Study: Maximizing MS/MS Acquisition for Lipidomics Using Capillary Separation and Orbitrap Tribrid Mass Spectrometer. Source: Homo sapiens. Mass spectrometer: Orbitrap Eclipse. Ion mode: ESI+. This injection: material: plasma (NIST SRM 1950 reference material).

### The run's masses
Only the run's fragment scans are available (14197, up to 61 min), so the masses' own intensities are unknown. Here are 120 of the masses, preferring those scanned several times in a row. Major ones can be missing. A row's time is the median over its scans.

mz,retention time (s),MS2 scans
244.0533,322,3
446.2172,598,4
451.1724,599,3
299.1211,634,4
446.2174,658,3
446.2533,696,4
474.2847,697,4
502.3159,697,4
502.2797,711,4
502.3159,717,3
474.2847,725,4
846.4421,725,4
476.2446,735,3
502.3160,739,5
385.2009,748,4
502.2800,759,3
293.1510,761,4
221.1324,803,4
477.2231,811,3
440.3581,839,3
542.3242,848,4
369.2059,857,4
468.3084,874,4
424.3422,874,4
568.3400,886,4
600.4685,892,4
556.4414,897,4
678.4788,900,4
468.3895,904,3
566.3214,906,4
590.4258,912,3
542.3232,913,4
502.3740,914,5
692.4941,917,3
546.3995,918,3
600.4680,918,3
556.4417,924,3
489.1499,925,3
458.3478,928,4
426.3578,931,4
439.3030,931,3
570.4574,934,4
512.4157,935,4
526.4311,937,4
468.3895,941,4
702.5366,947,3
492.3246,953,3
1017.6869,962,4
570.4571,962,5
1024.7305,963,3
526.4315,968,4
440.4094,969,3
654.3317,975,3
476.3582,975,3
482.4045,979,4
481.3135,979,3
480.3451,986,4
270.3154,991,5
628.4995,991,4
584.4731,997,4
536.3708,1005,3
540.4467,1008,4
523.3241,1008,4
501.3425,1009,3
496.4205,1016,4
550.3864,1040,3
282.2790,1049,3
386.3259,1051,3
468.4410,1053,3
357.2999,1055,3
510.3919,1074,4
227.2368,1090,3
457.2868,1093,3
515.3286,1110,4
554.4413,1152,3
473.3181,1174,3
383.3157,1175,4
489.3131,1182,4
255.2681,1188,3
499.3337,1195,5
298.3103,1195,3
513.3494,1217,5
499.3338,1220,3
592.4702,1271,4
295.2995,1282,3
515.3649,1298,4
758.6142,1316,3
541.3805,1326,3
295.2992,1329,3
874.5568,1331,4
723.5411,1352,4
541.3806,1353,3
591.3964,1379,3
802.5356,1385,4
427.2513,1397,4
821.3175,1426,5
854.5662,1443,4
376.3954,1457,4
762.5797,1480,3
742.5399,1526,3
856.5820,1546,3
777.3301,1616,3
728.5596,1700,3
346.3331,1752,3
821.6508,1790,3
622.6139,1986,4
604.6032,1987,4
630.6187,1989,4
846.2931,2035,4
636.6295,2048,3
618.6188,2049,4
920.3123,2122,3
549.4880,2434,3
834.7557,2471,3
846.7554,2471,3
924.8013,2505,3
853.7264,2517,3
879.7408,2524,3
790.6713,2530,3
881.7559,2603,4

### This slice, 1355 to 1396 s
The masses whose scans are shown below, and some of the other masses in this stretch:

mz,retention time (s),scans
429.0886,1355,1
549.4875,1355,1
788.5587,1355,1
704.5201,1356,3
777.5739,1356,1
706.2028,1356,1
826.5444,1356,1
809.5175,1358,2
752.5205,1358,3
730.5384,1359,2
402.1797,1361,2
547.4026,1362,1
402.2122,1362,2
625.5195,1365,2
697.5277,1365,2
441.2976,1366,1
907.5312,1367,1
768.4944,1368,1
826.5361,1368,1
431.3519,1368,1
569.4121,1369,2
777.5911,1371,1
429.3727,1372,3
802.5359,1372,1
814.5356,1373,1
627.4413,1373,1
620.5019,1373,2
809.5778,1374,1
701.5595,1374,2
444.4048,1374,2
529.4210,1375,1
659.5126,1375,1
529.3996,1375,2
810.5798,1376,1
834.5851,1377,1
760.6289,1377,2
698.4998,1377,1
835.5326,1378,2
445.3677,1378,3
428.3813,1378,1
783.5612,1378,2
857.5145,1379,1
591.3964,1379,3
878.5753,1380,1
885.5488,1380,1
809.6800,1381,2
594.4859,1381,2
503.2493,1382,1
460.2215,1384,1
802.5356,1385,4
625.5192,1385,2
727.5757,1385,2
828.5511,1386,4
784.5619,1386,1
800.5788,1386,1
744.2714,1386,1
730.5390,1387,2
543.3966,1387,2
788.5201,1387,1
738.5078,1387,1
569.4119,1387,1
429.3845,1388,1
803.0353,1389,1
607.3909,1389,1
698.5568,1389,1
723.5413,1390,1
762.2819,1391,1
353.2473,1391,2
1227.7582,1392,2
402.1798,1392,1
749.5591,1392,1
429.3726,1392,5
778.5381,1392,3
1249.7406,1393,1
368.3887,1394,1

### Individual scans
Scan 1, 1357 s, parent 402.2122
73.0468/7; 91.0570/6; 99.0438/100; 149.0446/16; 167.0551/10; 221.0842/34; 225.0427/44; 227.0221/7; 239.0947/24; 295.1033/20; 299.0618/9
Reads as siloxane background ion. (p = 0.95)

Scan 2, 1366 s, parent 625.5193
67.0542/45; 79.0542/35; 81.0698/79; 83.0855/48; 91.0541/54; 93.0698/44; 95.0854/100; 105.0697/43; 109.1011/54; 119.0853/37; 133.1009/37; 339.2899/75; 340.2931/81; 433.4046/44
Likely formula C41H70O5 ([M+H-H2O]+, ion C41H69O4+). (p = 0.87). Class: Glycerolipids.
Peak formulas, by exact mass:
- 67.0542 C5H7+
- 79.0542 C6H7+
- 81.0698 C6H9+
- 83.0855 C6H11+
- 91.0541 C7H7+
- 93.0698 C7H9+
- 95.0854 C7H11+
- 105.0697 C8H9+
- 109.1011 C8H13+
- 119.0853 C9H11+
- 133.1009 C10H13+

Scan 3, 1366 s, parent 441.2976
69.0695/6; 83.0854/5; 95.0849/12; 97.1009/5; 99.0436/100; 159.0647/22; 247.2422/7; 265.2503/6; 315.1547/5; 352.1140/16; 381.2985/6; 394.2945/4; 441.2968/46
By mass alone: 159.0647 C7H11O4+, 99.0436 C5H7O2+, 97.1009 C7H13+, 95.0849 C7H11+, 83.0854 C6H11+, 69.0695 C5H9+. Tentative formulas, best first: C26H42NaO4+ 0.19. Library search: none.

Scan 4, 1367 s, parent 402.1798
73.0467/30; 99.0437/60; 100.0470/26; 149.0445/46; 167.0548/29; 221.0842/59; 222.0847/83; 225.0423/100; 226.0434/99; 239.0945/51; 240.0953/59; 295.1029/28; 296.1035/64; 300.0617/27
By mass alone: 99.0437 C5H7O2+. No confident formula. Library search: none.

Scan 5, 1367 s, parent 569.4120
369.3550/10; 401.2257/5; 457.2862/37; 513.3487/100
Best ion formula, uncertain: C36H58O3P+. A better scan would help confirm this. (p = 0.68).
Peak formulas, by exact mass:
- 457.2862 C28H42O3P+ (C8H16 lost)
- 513.3487 C32H50O3P+ (C4H8 lost)
Structure candidates for C36H57O3P [M+H]+, most likely first:
- CCCCC(CC)COp1oc2c(C(C)(C)C)cc(C(C)(C)C)cc2c2cc(C(C)(C)C)cc(C(C)(C)C)c2o1 0.17
- CCCCC(CC)COp1oc2c(C(C)(C)C)cc(CC(C)C)cc2c2cc(CC(C)C)cc(C(C)(C)C)c2o1 0.03
- something else 0.80

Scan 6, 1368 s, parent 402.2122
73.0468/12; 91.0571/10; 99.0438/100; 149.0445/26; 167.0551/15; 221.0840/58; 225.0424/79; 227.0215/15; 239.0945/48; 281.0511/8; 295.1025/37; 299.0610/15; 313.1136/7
Reads as siloxane background ion. (p = 0.95)

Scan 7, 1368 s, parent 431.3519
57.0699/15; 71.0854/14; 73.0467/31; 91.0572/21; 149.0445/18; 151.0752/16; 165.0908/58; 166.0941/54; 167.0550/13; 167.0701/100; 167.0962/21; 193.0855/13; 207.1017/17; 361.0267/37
Best ion formula, uncertain: C28H47O3+. A better scan would help confirm this. (p = 0.89).
Peak formulas, by exact mass:
- 57.0699 C4H9+
- 71.0854 C5H11+
- 151.0752 C9H11O2+
- 165.0908 C10H13O2+
- 167.0701 C9H11O3+
- 193.0855 C11H13O3+
- 207.1017 C12H15O3+

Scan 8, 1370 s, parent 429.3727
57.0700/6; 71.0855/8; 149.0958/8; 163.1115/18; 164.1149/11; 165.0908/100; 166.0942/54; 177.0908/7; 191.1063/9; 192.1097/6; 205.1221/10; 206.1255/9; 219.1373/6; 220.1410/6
Likely formula C29H48O2 ([M+H]+, ion C29H49O2+). (p = 0.73). Class: Prenol lipids.
Peak formulas, by exact mass:
- 57.0700 C4H9+
- 71.0855 C5H11+
- 149.0958 C10H13O+
- 163.1115 C11H15O+
- 165.0908 C10H13O2+
- 177.0908 C11H13O2+
- 191.1063 C12H15O2+
- 205.1221 C13H17O2+
- 219.1373 C14H19O2+
Structure candidates for C29H48O2 [M+H]+, most likely first:
- Cc1c(C)c2c(c(C)c1O)C=CC(C)(CCCC(C)CCCC(C)CCCC(C)C)O2 0.13
- C=C(C)C(CCC(C)CCCC(C)C)CCC1(C)CCc2c(C)c(O)c(C)c(C)c2O1 0.03
- something else 0.84

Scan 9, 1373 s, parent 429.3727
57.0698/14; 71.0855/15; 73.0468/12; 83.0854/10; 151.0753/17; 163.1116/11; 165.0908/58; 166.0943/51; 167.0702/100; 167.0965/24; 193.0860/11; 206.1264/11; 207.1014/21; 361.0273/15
Best ion formula, uncertain: C29H49O2+. Some main peaks are unassigned, so the spectrum may be mixed.

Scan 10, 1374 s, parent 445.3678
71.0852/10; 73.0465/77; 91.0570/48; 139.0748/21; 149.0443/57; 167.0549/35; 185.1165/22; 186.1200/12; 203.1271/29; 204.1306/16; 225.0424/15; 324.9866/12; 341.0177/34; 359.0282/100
Reads as siloxane background ion. (p = 0.95)

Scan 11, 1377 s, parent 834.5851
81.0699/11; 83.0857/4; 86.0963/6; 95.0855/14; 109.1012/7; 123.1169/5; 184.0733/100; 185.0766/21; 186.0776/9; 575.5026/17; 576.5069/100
Best ion formula, uncertain: C44H85NO11P+. (p = 0.56).
Peak formulas, by exact mass:
- 81.0699 C6H9+
- 83.0857 C6H11+
- 95.0855 C7H11+
- 109.1012 C8H13+
- 123.1169 C9H15+
- 184.0733 C5H15NO4P+
- 575.5026 C37H67O4+

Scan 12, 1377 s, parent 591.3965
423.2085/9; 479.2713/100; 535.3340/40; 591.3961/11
Likely formula C38H55O3P ([M+H]+, ion C38H56O3P+). (p = 0.82). Class: Benzene and substituted derivatives.
Peak formulas, by exact mass:
- 423.2085 C26H32O3P+ (C12H24 lost)
- 479.2713 C30H40O3P+ (C8H16 lost)
- 535.3340 C34H48O3P+ (C4H8 lost)
- 591.3961 C38H56O3P+ (precursor)
Structure candidates for C38H55O3P [M+H]+, most likely first:
- (4-tert-butylphenyl) bis(2,4-ditert-butylphenyl) phosphite, CC(C)(C)c1ccc(OP(Oc2ccc(C(C)(C)C)cc2C(C)(C)C)Oc2ccc(C(C)(C)C)cc2C(C)(C)C)cc1 0.12
- something else 0.88

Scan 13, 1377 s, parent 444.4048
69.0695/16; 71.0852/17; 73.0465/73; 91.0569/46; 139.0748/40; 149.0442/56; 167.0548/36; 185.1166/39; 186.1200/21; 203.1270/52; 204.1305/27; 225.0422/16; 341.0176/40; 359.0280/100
Likely formula C26H50O4 ([M+NH4]+, ion C26H54NO4+). Some main peaks are unassigned, so the spectrum may be mixed.

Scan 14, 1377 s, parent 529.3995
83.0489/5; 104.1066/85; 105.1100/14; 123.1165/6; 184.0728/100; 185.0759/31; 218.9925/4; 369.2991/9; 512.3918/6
By mass alone: 123.1165 C9H15+, 104.1066 C5H14NO+, 83.0489 C5H7O+. No confident formula. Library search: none.

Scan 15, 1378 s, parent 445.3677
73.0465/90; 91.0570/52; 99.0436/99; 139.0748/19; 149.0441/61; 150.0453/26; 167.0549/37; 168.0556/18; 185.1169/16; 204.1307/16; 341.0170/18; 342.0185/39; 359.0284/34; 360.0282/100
Reads as siloxane background ion. A better scan would help confirm this. (p = 0.93)

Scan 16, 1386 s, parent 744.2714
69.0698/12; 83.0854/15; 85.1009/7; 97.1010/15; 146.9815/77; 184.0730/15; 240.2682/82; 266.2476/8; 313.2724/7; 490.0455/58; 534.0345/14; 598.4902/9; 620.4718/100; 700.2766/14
By mass alone: 97.1010 C7H13+, 85.1009 C6H13+, 83.0854 C6H11+, 69.0698 C5H9+. No confident formula. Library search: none.

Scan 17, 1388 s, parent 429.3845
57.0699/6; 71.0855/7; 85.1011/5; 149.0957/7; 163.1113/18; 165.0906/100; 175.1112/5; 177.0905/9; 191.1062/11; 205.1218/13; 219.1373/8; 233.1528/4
By mass alone: 163.1113 C11H15O+, 149.0957 C10H13O+, 71.0855 C5H11+, 57.0699 C4H9+. No confident formula. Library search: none.

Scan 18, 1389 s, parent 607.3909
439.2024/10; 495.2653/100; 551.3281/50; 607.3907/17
Likely formula C38H55O4P ([M+H]+, ion C38H56O4P+). (p = 0.72).
Peak formulas, by exact mass:
- 439.2024 C26H32O4P+ (C12H24 lost)
- 495.2653 C30H40O4P+ (C8H16 lost)
- 551.3281 C34H48O4P+ (C4H8 lost)
- 607.3907 C38H56O4P+ (precursor)
Structure candidates for C38H55O4P [M+H]+, most likely first:
- CC(C)(C)c1ccc(OP(=O)(Oc2ccc(C(C)(C)C)cc2C(C)(C)C)Oc2ccc(C(C)(C)C)cc2C(C)(C)C)cc1 (in silico) 0.12
- (2-tert-butylphenyl) bis(2,4-ditert-butylphenyl) phosphate, CC(C)(C)c1ccc(OP(=O)(Oc2ccccc2C(C)(C)C)Oc2ccc(C(C)(C)C)cc2C(C)(C)C)c(C(C)(C)C)c1 0.04
- CC(C)(C)CC(C)(C)c1ccc(OP(=O)(Oc2ccc(C(C)(C)C)cc2)Oc2ccc(C(C)(C)CC(C)(C)C)cc2)cc1 (in silico) 0.03
- something else 0.81

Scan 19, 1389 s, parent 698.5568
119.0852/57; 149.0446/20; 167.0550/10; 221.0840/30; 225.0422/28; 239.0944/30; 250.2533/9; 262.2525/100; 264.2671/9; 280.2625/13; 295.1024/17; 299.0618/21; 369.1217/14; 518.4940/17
Tentatively the lipid HexCer 34:2;O2 (C40H75NO8, [M+H]+). (p = 0.61).
Peak formulas, by exact mass:
- 119.0852 C9H11+
- 149.0446 C5H9O5+
- 167.0550 C5H11O6+
- 262.2525 C18H32N+
- 264.2671 C18H34N+
- 280.2625 C18H34NO+

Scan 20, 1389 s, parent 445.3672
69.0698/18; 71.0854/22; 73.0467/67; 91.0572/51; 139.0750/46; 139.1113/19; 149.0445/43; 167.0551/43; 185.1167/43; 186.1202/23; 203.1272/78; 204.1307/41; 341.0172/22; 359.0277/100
By mass alone: 139.1113 C9H15O+, 71.0854 C5H11+, 69.0698 C5H9+. No confident formula. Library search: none.

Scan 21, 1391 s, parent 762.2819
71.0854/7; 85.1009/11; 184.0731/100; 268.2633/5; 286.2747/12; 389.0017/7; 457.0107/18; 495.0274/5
By mass alone: 85.1009 C6H13+, 71.0854 C5H11+. No confident formula. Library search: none.

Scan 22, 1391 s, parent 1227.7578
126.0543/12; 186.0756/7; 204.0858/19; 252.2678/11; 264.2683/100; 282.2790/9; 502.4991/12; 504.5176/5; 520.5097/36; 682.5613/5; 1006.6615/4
Likely formula C60H110N2O23 ([M+H]+, ion C60H111N2O23+). (p = 0.98).
Peak formulas, by exact mass:
- 126.0543 C6H8NO2+
- 186.0756 C8H12NO4+
- 204.0858 C8H14NO5+
- 252.2678 C17H34N+
- 264.2683 C18H34N+
- 282.2790 C18H36NO+
Structure candidates for C60H110N2O23 [M+H]+, most likely first:
- Gb4Cer d18:1/16:0, CCCCCCCCCCCCCC=CC(O)C(COC1OC(CO)C(OC2OC(CO)C(OC3OC(CO)C(O)C(OC4OC(CO)C(O)C(O)C4NC(C)=O)C3O)C(O)C2O)C(O)C1O)NC(=O)CCCCCCCCCCCCCCC 0.22
- iGb4Cer d18:1/16:0, CCCCCCCCCCCCCC=CC(O)C(COC1OC(CO)C(OC2OC(CO)C(O)C(OC3OC(CO)C(O)C(OC4OC(CO)C(O)C(O)C4NC(C)=O)C3O)C2O)C(O)C1O)NC(=O)CCCCCCCCCCCCCCC 0.04
- CCCCCCCCCCCCCC=CC(O)C(COC1OC(CO)C(OC2OC(CO)C(OC3OC(CO)C(O)C(O)C3NC(C)=O)C(OC3OC(CO)C(O)C(O)C3O)C2O)C(O)C1O)NC(=O)CCCCCCCCCCCCCCC 0.04
- CCCCCCCCCCCCCC=CC(O)C(COC1OC(CO)C(OC2OC(COC3OC(CO)C(O)C(O)C3NC(C)=O)C(O)C(OC3OC(CO)C(O)C(O)C3O)C2O)C(O)C1O)NC(=O)CCCCCCCCCCCCCCC 0.04
- something else 0.66

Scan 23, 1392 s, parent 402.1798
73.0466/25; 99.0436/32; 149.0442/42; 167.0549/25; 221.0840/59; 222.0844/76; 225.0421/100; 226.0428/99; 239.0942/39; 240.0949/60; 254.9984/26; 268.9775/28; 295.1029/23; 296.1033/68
By mass alone: 149.0442 C5H9O5+, 99.0436 C5H7O2+. No confident formula. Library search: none.

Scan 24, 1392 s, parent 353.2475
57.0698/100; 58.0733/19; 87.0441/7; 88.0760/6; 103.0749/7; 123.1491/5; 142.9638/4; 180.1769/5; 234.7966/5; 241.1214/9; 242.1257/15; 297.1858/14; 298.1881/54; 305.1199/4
The ion is C24H33O2+. A better scan would help confirm this.

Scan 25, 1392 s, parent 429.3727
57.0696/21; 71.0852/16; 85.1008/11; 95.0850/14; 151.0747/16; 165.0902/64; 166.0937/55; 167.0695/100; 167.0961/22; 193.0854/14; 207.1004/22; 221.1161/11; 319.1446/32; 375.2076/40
Best ion formula, uncertain: C29H49O2+. Some main peaks are unassigned, so the spectrum may be mixed.

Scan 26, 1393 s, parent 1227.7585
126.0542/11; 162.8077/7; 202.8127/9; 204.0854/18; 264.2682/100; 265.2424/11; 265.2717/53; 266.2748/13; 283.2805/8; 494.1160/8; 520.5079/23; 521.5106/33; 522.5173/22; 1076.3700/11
Likely formula C60H110N2O23 ([M+H]+, ion C60H111N2O23+). Some main peaks are unassigned, so the spectrum may be mixed.

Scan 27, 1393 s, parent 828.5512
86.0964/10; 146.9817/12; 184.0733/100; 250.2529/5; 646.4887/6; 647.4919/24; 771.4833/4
Best ion formula, uncertain: C46H80NNaO8P+. (p = 0.65).
Peak formulas, by exact mass:
- 86.0964 C5H12N+
- 146.9817 C2H5NaO4P+
- 250.2529 C17H32N+

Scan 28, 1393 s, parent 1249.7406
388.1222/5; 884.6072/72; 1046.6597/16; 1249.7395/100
Appears at about the same time as scan 22, and the two masses fit one molecule, C60H110N2O23, as [M+H]+ there and [M+Na]+ here. [M+Na]+ of C60H110N2O23; a weak lead is CCCCCCCCCCCCCC=CC(O)C(COC1OC(CO)C(OC2OC(CO)C(OC3OC(CO)C(O)C(O)C3NC(C)=O)C(OC3OC(CO)C(O)C(O)C3O)C2O)C(O)C1O)NC(=O)CCCCCCCCCCCCCCC or something close to it. (p = 0.52). Class: Sphingolipids.
Peak formulas, by exact mass:
- 388.1222 C16H22NO10+
- 1249.7395 C60H110N2NaO23+ (precursor)

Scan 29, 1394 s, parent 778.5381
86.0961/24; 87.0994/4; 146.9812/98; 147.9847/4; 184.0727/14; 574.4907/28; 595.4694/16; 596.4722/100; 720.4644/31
Tentatively the lipid PC 36:6 (C44H76NO8P, [M+H]+).

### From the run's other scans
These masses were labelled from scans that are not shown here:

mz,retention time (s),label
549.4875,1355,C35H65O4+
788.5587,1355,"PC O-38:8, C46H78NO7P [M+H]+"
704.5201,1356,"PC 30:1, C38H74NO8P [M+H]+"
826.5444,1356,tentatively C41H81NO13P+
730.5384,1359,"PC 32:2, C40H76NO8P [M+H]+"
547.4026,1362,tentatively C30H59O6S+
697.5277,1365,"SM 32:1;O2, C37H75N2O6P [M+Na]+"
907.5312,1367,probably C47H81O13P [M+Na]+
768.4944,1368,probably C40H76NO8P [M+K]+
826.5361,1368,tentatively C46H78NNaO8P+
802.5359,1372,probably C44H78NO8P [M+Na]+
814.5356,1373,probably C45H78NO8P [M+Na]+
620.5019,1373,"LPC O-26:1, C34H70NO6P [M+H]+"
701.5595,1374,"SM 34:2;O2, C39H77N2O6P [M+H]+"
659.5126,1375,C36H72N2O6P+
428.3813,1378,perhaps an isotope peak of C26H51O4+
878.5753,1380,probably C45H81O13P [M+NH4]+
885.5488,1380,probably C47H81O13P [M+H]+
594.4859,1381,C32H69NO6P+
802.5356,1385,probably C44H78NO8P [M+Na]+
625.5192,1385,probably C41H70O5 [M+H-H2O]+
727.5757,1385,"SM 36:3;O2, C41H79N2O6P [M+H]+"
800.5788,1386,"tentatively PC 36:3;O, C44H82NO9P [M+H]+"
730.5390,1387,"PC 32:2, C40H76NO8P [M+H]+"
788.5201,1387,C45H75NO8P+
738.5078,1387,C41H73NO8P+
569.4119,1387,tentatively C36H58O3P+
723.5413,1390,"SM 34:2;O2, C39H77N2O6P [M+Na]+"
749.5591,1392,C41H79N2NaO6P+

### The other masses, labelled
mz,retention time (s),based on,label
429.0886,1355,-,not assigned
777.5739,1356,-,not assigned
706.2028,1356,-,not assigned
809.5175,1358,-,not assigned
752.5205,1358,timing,probably [M+Na]+ of the molecule that gives 730.5384 (PC 32:2)
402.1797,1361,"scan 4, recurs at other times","not assigned (perhaps background, or a peak's tail)"
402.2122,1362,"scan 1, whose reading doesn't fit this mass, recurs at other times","not assigned (perhaps background, or a peak's tail)"
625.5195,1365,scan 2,probably C41H70O5 [M+H-H2O]+
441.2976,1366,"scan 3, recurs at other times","not assigned (perhaps background, or a peak's tail)"
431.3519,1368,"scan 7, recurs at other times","tentatively C28H47O3+ (perhaps background, or a peak's tail)"
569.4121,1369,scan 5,tentatively C36H58O3P+
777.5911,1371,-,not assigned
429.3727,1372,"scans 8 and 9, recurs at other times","probably C29H48O2 [M+H]+ (perhaps background, or a peak's tail)"
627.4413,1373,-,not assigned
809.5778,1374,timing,probably [M+NH4]+ of the molecule that gives 814.5356 (C45H78NO8P)
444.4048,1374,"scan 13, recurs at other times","probably C26H50O4 [M+NH4]+ (the spectrum may be mixed) (perhaps background, or a peak's tail)"
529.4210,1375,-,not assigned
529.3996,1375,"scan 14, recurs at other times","not assigned (perhaps background, or a peak's tail)"
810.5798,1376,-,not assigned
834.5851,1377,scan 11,tentatively C44H85NO11P+
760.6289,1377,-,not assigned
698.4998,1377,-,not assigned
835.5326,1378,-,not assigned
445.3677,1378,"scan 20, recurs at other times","not assigned (perhaps background, or a peak's tail)"
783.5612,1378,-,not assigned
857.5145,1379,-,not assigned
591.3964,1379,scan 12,probably C38H55O3P [M+H]+
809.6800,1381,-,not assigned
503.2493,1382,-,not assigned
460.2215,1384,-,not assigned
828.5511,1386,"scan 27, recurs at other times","tentatively C46H80NNaO8P+ (perhaps background, or a peak's tail)"
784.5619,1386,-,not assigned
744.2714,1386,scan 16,not assigned
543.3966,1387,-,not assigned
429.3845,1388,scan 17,not assigned
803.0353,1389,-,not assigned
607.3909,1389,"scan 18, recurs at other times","probably C38H55O4P [M+H]+ (perhaps background, or a peak's tail)"
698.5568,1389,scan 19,"tentatively HexCer 34:2;O2, C40H75NO8 [M+H]+"
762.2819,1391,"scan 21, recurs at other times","not assigned (perhaps background, or a peak's tail)"
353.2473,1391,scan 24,probably C24H33O2+
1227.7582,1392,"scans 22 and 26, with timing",probably [M+H]+ of the molecule that gives 1249.7406 (C60H110N2O23)
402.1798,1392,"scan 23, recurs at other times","not assigned (perhaps background, or a peak's tail)"
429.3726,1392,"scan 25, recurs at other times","tentatively C29H49O2+ (the spectrum may be mixed) (perhaps background, or a peak's tail)"
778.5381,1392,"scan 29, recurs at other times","tentatively PC 36:6, C44H76NO8P [M+H]+ (perhaps background, or a peak's tail)"
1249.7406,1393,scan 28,"tentatively CCCCCCCCCCCCCC=CC(O)C(COC1OC(CO)C(OC2OC(CO)C(OC3OC(CO)C(O)C(O)C3NC(C)=O)C(OC3OC(CO)C(O)C(O)C3O)C2O)C(O)C1O)NC(=O)CCCCCCCCCCCCCCC or an isomer, C60H110N2O23 [M+Na]+"
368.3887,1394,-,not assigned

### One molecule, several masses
- At 1359 s, 2 masses probably come from one molecule, PC 32:2 (C40H76NO8P): 730.5384 [M+H]+ and 752.5205 [M+Na]+.
- At 1373 s, 2 masses probably come from one molecule, C45H78NO8P: 814.5356 [M+Na]+ and 809.5778 [M+NH4]+.
- At 1393 s, 2 masses probably come from one molecule, tentatively CCCCCCCCCCCCCC=CC(O)C(COC1OC(CO)C(OC2OC(CO)C(OC3OC(CO)C(O)C(O)C3NC(C)=O)C(OC3OC(CO)C(O)C(O)C3O)C2O)C(O)C1O)NC(=O)CCCCCCCCCCCCCCC or an isomer (C60H110N2O23): 1249.7406 [M+Na]+ and 1227.7582 [M+H]+.